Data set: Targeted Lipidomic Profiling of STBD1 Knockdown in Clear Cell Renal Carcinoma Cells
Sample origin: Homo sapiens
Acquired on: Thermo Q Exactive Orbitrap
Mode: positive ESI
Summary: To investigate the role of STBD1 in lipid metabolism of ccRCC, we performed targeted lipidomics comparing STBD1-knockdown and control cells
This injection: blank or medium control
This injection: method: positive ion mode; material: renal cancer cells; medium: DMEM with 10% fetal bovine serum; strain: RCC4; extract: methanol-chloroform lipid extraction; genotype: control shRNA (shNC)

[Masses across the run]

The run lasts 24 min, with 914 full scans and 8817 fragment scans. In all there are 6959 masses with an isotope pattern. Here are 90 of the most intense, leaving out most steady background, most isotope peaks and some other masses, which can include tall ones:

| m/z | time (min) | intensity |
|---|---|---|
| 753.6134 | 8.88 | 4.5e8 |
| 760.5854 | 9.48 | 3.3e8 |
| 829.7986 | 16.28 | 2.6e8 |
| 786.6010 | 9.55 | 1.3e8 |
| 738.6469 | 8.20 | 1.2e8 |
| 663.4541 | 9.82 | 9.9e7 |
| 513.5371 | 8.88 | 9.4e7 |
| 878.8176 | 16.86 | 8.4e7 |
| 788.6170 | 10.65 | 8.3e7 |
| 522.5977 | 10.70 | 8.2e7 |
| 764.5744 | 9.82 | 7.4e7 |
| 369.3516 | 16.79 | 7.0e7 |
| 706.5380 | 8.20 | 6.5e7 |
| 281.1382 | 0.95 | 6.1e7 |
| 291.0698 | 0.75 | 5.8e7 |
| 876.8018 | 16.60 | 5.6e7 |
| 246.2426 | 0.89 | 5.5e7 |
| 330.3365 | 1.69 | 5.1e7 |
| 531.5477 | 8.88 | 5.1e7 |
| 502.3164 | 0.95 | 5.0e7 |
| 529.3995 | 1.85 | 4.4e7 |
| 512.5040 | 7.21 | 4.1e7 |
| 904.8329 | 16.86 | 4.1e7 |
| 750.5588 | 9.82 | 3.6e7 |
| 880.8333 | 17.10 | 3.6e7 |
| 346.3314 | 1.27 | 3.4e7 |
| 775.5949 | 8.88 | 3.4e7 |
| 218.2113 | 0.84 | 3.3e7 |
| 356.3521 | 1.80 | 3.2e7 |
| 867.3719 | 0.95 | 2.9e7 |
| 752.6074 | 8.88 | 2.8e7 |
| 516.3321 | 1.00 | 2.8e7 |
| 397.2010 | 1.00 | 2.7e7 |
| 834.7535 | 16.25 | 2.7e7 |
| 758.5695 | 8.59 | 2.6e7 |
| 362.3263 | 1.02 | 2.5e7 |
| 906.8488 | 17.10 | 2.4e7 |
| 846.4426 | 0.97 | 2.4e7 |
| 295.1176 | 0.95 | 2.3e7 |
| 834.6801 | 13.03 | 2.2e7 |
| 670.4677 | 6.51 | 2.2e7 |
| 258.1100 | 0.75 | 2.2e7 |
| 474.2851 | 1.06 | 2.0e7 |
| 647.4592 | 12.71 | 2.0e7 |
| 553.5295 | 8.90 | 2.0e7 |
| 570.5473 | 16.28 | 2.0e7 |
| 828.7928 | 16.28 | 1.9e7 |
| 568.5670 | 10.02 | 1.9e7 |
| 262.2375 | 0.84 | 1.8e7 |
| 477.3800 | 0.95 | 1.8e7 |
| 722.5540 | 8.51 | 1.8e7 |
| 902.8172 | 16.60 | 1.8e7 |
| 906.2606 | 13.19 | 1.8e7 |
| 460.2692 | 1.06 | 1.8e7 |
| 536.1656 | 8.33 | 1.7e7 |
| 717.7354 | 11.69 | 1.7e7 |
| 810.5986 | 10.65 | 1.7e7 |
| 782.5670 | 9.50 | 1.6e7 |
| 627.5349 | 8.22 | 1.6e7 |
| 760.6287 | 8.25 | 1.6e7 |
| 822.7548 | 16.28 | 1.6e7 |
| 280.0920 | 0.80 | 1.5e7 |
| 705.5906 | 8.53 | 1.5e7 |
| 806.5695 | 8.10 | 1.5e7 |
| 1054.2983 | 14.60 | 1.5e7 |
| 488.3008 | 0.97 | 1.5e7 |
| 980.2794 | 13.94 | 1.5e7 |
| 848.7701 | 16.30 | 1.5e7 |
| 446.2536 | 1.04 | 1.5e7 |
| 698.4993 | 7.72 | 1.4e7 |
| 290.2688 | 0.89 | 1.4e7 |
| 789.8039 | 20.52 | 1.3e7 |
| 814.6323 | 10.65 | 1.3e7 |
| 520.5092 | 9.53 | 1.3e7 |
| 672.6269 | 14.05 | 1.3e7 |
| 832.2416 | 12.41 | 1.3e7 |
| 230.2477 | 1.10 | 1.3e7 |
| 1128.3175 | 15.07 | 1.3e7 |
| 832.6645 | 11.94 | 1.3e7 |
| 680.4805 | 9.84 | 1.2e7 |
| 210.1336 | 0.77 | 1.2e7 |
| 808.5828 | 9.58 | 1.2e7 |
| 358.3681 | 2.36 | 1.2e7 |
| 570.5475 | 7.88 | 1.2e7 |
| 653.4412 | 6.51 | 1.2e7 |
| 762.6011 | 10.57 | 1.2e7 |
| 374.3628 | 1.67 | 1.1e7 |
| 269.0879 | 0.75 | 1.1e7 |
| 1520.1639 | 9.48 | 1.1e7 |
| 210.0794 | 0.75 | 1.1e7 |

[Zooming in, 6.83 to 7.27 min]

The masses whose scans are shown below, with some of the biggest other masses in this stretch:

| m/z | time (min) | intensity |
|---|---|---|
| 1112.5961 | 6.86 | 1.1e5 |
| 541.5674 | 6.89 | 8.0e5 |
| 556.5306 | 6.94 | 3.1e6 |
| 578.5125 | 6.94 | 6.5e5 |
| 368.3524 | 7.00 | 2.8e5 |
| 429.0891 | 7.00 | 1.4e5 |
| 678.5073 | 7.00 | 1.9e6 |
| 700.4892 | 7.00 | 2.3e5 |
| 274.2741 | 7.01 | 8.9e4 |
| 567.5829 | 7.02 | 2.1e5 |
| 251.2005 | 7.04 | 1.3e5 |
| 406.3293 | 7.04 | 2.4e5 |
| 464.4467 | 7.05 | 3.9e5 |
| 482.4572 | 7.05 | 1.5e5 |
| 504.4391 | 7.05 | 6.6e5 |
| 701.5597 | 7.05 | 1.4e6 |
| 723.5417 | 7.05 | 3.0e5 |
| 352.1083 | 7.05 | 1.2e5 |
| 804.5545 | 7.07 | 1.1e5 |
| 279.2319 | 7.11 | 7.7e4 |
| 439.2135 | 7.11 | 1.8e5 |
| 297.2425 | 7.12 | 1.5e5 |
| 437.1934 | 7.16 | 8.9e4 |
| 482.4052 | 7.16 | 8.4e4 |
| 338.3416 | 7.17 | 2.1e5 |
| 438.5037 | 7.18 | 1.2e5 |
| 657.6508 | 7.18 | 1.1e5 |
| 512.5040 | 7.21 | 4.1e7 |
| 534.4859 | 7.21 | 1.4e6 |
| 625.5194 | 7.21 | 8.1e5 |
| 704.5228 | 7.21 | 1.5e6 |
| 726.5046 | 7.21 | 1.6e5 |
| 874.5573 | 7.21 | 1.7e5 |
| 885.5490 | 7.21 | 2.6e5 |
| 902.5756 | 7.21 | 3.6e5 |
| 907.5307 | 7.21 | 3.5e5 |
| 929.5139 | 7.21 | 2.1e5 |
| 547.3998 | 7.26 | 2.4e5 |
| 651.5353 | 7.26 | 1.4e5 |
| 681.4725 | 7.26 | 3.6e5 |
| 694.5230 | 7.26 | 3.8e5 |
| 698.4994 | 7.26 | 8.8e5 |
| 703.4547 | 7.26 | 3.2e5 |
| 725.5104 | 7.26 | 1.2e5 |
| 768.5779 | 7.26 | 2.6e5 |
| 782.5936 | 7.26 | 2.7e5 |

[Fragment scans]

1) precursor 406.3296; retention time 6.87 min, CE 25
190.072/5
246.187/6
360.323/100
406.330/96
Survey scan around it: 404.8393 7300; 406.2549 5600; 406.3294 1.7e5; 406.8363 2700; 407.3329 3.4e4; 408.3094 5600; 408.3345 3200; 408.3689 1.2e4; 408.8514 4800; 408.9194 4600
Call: Ion formula probably C23H45NNaO3+. A better scan would help confirm this.

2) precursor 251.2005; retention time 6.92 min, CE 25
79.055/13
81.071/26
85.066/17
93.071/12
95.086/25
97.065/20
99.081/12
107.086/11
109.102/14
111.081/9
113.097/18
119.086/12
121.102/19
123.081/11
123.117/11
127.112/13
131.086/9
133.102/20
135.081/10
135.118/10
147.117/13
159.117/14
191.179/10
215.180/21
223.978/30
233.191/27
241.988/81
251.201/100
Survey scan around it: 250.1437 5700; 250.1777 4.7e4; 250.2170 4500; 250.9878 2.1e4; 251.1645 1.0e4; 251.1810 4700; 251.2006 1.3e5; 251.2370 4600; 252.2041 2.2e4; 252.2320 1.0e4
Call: The ion is C16H27O2+. Estimated probability 0.91.
Fragment ions:
  m/z 79.055 C6H7+
  m/z 81.071 C6H9+
  m/z 85.066 C5H9O+
  m/z 93.071 C7H9+
  m/z 95.086 C7H11+
  m/z 97.065 C6H9O+
  m/z 99.081 C6H11O+
  m/z 107.086 C8H11+
  m/z 109.102 C8H13+
  m/z 111.081 C7H11O+
  m/z 113.097 C7H13O+
  m/z 119.086 C9H11+
  m/z 121.102 C9H13+
  m/z 123.081 C8H11O+
  m/z 123.117 C9H15+
  m/z 127.112 C8H15O+
  m/z 131.086 C10H11+
  m/z 133.102 C10H13+
  m/z 135.081 C9H11O+
  m/z 135.118 C10H15+
  m/z 147.117 C11H15+
  m/z 215.180 C16H23+ (loss of 2 H2O)
  m/z 233.191 C16H25O+ (loss of H2O)
  m/z 251.201 precursor

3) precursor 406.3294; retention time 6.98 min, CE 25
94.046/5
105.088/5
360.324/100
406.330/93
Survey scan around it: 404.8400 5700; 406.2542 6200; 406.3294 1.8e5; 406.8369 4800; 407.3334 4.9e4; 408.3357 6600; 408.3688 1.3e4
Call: Ion formula probably C23H45NNaO3+.

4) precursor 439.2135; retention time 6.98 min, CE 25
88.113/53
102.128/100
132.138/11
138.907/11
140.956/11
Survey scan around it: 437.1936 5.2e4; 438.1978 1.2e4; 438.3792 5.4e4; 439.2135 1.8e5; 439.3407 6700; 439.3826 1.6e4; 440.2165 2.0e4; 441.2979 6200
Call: Small ions: 102.128 C6H16N+, 88.113 C5H14N+. Candidate ion formulas, none certain: C27H27N4O2+ 0.09.

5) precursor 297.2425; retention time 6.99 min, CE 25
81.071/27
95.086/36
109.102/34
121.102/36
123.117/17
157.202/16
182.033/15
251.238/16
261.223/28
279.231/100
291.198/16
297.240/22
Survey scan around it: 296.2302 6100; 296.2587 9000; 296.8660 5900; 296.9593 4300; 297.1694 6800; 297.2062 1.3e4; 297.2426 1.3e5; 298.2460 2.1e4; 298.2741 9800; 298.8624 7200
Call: The ion is C18H33O3+. Estimated probability 1.00.
Fragment ions:
  m/z 81.071 C6H9+
  m/z 95.086 C7H11+
  m/z 109.102 C8H13+
  m/z 121.102 C9H13+
  m/z 123.117 C9H15+
  m/z 251.238 C17H31O+ (loss of CH2O2)
  m/z 261.223 C18H29O+ (loss of 2 H2O)

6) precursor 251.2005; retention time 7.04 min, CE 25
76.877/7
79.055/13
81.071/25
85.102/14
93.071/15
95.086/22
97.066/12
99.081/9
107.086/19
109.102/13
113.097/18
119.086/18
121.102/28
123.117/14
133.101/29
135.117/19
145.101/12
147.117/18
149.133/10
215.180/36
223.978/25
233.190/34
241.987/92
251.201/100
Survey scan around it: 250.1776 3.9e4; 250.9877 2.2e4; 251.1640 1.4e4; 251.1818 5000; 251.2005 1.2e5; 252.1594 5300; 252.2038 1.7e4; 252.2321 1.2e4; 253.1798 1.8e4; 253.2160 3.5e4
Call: The ion is C16H27O2+. Estimated probability 0.91.
Fragment ions:
  m/z 79.055 C6H7+
  m/z 81.071 C6H9+
  m/z 85.102 C6H13+
  m/z 93.071 C7H9+
  m/z 95.086 C7H11+
  m/z 97.066 C6H9O+
  m/z 99.081 C6H11O+
  m/z 107.086 C8H11+
  m/z 109.102 C8H13+
  m/z 113.097 C7H13O+
  m/z 119.086 C9H11+
  m/z 121.102 C9H13+
  m/z 123.117 C9H15+
  m/z 133.101 C10H13+
  m/z 135.117 C10H15+
  m/z 147.117 C11H15+
  m/z 149.133 C11H17+
  m/z 215.180 C16H23+ (loss of 2 H2O)
  m/z 251.201 precursor

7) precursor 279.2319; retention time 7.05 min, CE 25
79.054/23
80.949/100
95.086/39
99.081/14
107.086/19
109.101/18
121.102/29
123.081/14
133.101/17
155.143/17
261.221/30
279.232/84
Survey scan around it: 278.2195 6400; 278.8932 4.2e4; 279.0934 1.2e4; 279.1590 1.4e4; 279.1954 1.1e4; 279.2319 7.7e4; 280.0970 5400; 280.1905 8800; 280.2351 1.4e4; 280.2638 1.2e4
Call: The ion is C18H31O2+. Estimated probability 0.97. The spectrum may be mixed.
Fragment ions:
  m/z 79.054 C6H7+
  m/z 95.086 C7H11+
  m/z 99.081 C6H11O+
  m/z 107.086 C8H11+
  m/z 109.101 C8H13+
  m/z 121.102 C9H13+
  m/z 123.081 C8H11O+
  m/z 133.101 C10H13+
  m/z 155.143 C10H19O+
  m/z 279.232 precursor

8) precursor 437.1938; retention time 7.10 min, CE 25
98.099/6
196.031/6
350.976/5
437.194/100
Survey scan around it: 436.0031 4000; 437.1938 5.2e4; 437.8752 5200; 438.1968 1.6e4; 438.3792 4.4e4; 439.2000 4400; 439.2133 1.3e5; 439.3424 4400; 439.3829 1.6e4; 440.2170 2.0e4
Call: Ion formula probably C24H30NaO6+. This ion alone may not settle the call.

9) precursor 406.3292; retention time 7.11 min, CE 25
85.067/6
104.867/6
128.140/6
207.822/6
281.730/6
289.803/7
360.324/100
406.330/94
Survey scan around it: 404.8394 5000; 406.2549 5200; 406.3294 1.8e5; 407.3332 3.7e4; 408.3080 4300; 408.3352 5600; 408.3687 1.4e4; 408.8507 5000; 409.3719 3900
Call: Ion formula probably C23H45NNaO3+.

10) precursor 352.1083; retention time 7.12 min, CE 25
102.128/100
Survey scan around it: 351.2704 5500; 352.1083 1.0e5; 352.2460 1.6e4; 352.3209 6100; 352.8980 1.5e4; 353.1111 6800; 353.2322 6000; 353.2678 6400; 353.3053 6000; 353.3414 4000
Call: Small ions: 102.128 C6H16N+. Candidate ion formulas, none certain: C9H22NO13+ 0.32.

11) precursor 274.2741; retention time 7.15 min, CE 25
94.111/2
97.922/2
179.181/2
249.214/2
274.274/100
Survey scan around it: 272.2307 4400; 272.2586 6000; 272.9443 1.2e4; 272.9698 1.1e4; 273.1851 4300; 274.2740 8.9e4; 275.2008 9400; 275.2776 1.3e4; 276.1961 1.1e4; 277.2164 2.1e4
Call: Ion formula probably C16H36NO2+.

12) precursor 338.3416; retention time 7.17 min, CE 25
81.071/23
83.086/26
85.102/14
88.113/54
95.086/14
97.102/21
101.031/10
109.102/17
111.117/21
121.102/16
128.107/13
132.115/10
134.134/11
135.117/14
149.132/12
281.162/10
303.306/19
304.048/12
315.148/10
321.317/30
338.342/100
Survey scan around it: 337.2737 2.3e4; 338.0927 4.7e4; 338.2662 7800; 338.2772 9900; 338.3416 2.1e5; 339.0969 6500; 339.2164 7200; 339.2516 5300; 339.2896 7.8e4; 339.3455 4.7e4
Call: Probably FA 22:1 amide, C22H43NO, as [M+H]+. Estimated probability 0.81.
Fragment ions:
  m/z 81.071 C6H9+
  m/z 83.086 C6H11+
  m/z 85.102 C6H13+
  m/z 88.113 C5H14N+
  m/z 95.086 C7H11+
  m/z 97.102 C7H13+
  m/z 109.102 C8H13+
  m/z 111.117 C8H15+
  m/z 121.102 C9H13+
  m/z 128.107 C7H14NO+
  m/z 135.117 C10H15+
  m/z 303.306 C22H39+ (loss of H2O + NH3)
  m/z 321.317 C22H41O+ (loss of NH3)
  m/z 338.342 precursor

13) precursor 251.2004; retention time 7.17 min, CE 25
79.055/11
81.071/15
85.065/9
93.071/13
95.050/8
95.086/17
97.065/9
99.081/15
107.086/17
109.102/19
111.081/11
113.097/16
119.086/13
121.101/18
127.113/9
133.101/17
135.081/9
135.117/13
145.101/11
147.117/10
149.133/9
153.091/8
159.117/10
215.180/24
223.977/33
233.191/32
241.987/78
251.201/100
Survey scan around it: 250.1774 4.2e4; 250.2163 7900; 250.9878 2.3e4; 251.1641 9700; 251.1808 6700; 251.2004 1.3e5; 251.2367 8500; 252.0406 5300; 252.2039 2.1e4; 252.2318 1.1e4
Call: The ion is C16H27O2+. Estimated probability 0.91.
Fragment ions:
  m/z 79.055 C6H7+
  m/z 81.071 C6H9+
  m/z 85.065 C5H9O+
  m/z 93.071 C7H9+
  m/z 95.050 C6H7O+
  m/z 95.086 C7H11+
  m/z 97.065 C6H9O+
  m/z 99.081 C6H11O+
  m/z 107.086 C8H11+
  m/z 109.102 C8H13+
  m/z 111.081 C7H11O+
  m/z 113.097 C7H13O+
  m/z 119.086 C9H11+
  m/z 121.101 C9H13+
  m/z 127.113 C8H15O+
  m/z 133.101 C10H13+
  m/z 135.081 C9H11O+
  m/z 135.117 C10H15+
  m/z 147.117 C11H15+
  m/z 149.133 C11H17+
  m/z 153.091 C9H13O2+ (loss of C7H14)
  m/z 215.180 C16H23+ (loss of 2 H2O)
  m/z 233.191 C16H25O+ (loss of H2O)
  m/z 251.201 precursor

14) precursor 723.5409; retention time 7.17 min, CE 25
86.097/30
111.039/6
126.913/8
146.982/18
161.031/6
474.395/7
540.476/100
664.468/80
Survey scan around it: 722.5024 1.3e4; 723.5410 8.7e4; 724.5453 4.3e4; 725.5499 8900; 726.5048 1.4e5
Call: The ion is C39H77N2NaO6P+.

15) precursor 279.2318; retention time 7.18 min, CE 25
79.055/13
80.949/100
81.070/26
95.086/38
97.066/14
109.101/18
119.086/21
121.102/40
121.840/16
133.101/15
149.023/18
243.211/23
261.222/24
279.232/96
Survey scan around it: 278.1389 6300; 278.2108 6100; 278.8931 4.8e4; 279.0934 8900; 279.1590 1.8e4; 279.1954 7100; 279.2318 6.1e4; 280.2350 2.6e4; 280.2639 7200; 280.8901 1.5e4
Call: The ion is C18H31O2+. Estimated probability 1.00. The spectrum may be mixed.
Fragment ions:
  m/z 79.055 C6H7+
  m/z 81.070 C6H9+
  m/z 95.086 C7H11+
  m/z 97.066 C6H9O+
  m/z 109.101 C8H13+
  m/z 119.086 C9H11+
  m/z 121.102 C9H13+
  m/z 243.211 C18H27+ (loss of 2 H2O)
  m/z 261.222 C18H29O+ (loss of H2O)
  m/z 279.232 precursor

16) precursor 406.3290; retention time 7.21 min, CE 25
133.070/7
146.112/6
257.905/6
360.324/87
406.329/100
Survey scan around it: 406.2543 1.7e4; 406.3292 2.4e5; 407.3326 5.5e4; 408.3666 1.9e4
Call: Ion formula probably C23H45NNaO3+.

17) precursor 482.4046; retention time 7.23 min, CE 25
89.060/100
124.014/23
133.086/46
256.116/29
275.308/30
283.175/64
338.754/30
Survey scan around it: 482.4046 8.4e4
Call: Ion C25H56NO7+, likely [M+NH4]+ of C25H52O7; structure open.

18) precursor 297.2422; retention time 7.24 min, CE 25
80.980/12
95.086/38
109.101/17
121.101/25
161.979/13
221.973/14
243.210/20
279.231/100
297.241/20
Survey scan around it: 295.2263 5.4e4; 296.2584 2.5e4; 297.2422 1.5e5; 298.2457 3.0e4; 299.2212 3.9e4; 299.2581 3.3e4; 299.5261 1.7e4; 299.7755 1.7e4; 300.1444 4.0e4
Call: Ion formula probably C18H33O3+. This ion alone may not settle the call.

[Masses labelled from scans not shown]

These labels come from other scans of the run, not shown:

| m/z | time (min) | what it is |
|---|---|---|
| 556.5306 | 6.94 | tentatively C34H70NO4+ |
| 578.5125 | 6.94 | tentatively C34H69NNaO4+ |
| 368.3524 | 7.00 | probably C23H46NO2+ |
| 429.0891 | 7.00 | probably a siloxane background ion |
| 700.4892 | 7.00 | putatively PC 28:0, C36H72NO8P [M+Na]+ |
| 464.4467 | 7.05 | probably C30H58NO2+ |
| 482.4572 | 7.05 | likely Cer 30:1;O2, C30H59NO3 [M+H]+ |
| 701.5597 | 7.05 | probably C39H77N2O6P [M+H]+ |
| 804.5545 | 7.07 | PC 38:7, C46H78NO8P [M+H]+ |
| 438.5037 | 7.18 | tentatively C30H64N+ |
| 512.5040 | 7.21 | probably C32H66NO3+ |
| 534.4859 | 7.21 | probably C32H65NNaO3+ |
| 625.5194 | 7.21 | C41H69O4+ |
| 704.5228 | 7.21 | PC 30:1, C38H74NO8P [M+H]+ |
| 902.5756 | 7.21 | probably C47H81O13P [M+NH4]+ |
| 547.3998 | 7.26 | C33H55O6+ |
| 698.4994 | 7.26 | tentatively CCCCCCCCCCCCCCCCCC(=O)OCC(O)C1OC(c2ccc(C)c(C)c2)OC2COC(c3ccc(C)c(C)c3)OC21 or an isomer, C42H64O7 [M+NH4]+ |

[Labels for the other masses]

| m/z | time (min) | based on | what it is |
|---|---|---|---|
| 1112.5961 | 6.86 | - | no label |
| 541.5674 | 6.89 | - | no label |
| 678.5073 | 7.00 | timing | probably [M+H]+ of the molecule that gives 700.4892 (putatively PC 28:0) |
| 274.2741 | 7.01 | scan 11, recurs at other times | tentatively C16H36NO2+ (perhaps background, or a peak's tail) |
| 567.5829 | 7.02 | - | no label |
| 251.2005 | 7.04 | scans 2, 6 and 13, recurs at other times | C16H27O2+ (perhaps background, or a peak's tail) |
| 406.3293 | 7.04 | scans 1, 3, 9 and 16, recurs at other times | tentatively C23H45NNaO3+ (perhaps background, or a peak's tail) |
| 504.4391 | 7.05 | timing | probably [M+Na]+ of the molecule that gives 482.4572 (likely Cer 30:1;O2) |
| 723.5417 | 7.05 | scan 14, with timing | probably [M+Na]+ of the molecule that gives 701.5597 (C39H77N2O6P) |
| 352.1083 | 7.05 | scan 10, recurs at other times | no label (perhaps background, or a peak's tail) |
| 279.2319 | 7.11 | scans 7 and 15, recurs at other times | C18H31O2+ (the spectrum may be mixed) (perhaps background, or a peak's tail) |
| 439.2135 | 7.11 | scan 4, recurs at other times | no label (perhaps background, or a peak's tail) |
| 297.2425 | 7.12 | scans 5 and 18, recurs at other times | C18H33O3+ (perhaps background, or a peak's tail) |
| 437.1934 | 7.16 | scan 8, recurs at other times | tentatively C24H30NaO6+ (perhaps background, or a peak's tail) |
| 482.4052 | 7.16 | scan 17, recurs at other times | probably C25H52O7 [M+NH4]+ (perhaps background, or a peak's tail) |
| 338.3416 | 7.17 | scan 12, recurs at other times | likely FA 22:1 amide, C22H43NO [M+H]+, usually a lab contaminant (perhaps background, or a peak's tail) |
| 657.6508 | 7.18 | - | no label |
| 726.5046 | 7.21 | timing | probably [M+Na]+ of the molecule that gives 704.5228 (PC 30:1) |
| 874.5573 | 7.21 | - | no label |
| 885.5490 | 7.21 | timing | probably [M+H]+ of the molecule that gives 902.5756 (C47H81O13P) |
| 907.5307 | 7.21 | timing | probably [M+Na]+ of the molecule that gives 902.5756 (C47H81O13P) |
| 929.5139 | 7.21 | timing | probably [M+2Na-H]+ of the molecule that gives 902.5756 (C47H81O13P) |
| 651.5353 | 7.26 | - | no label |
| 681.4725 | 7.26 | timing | probably [M+H]+ of the molecule that gives 698.4994 (C42H64O7) |
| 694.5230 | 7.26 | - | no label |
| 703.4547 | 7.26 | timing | probably [M+Na]+ of the molecule that gives 698.4994 (C42H64O7) |
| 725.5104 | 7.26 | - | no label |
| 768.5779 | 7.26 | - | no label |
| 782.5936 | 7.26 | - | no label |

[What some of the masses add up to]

- At 7.00 min, 2 masses probably come from one molecule, putatively PC 28:0 (C36H72NO8P): 700.4892 [M+Na]+ and 678.5073 [M+H]+.
- At 7.05 min, 2 masses probably come from one molecule, likely Cer 30:1;O2 (C30H59NO3): 482.4572 [M+H]+ and 504.4391 [M+Na]+.
- At 7.05 min, 2 masses probably come from one molecule, C39H77N2O6P: 701.5597 [M+H]+ and 723.5417 [M+Na]+.
- At 7.21 min, 2 masses probably come from one molecule, PC 30:1 (C38H74NO8P): 704.5228 [M+H]+ and 726.5046 [M+Na]+.
- At 7.21 min, 4 masses probably come from one molecule, C47H81O13P: 902.5756 [M+NH4]+, 885.5490 [M+H]+, 907.5307 [M+Na]+ and 929.5139 [M+2Na-H]+.
- At 7.26 min, 3 masses probably come from one molecule, tentatively CCCCCCCCCCCCCCCCCC(=O)OCC(O)C1OC(c2ccc(C)c(C)c2)OC2COC(c3ccc(C)c(C)c3)OC21 or an isomer (C42H64O7): 698.4994 [M+NH4]+, 681.4725 [M+H]+ and 703.4547 [M+Na]+.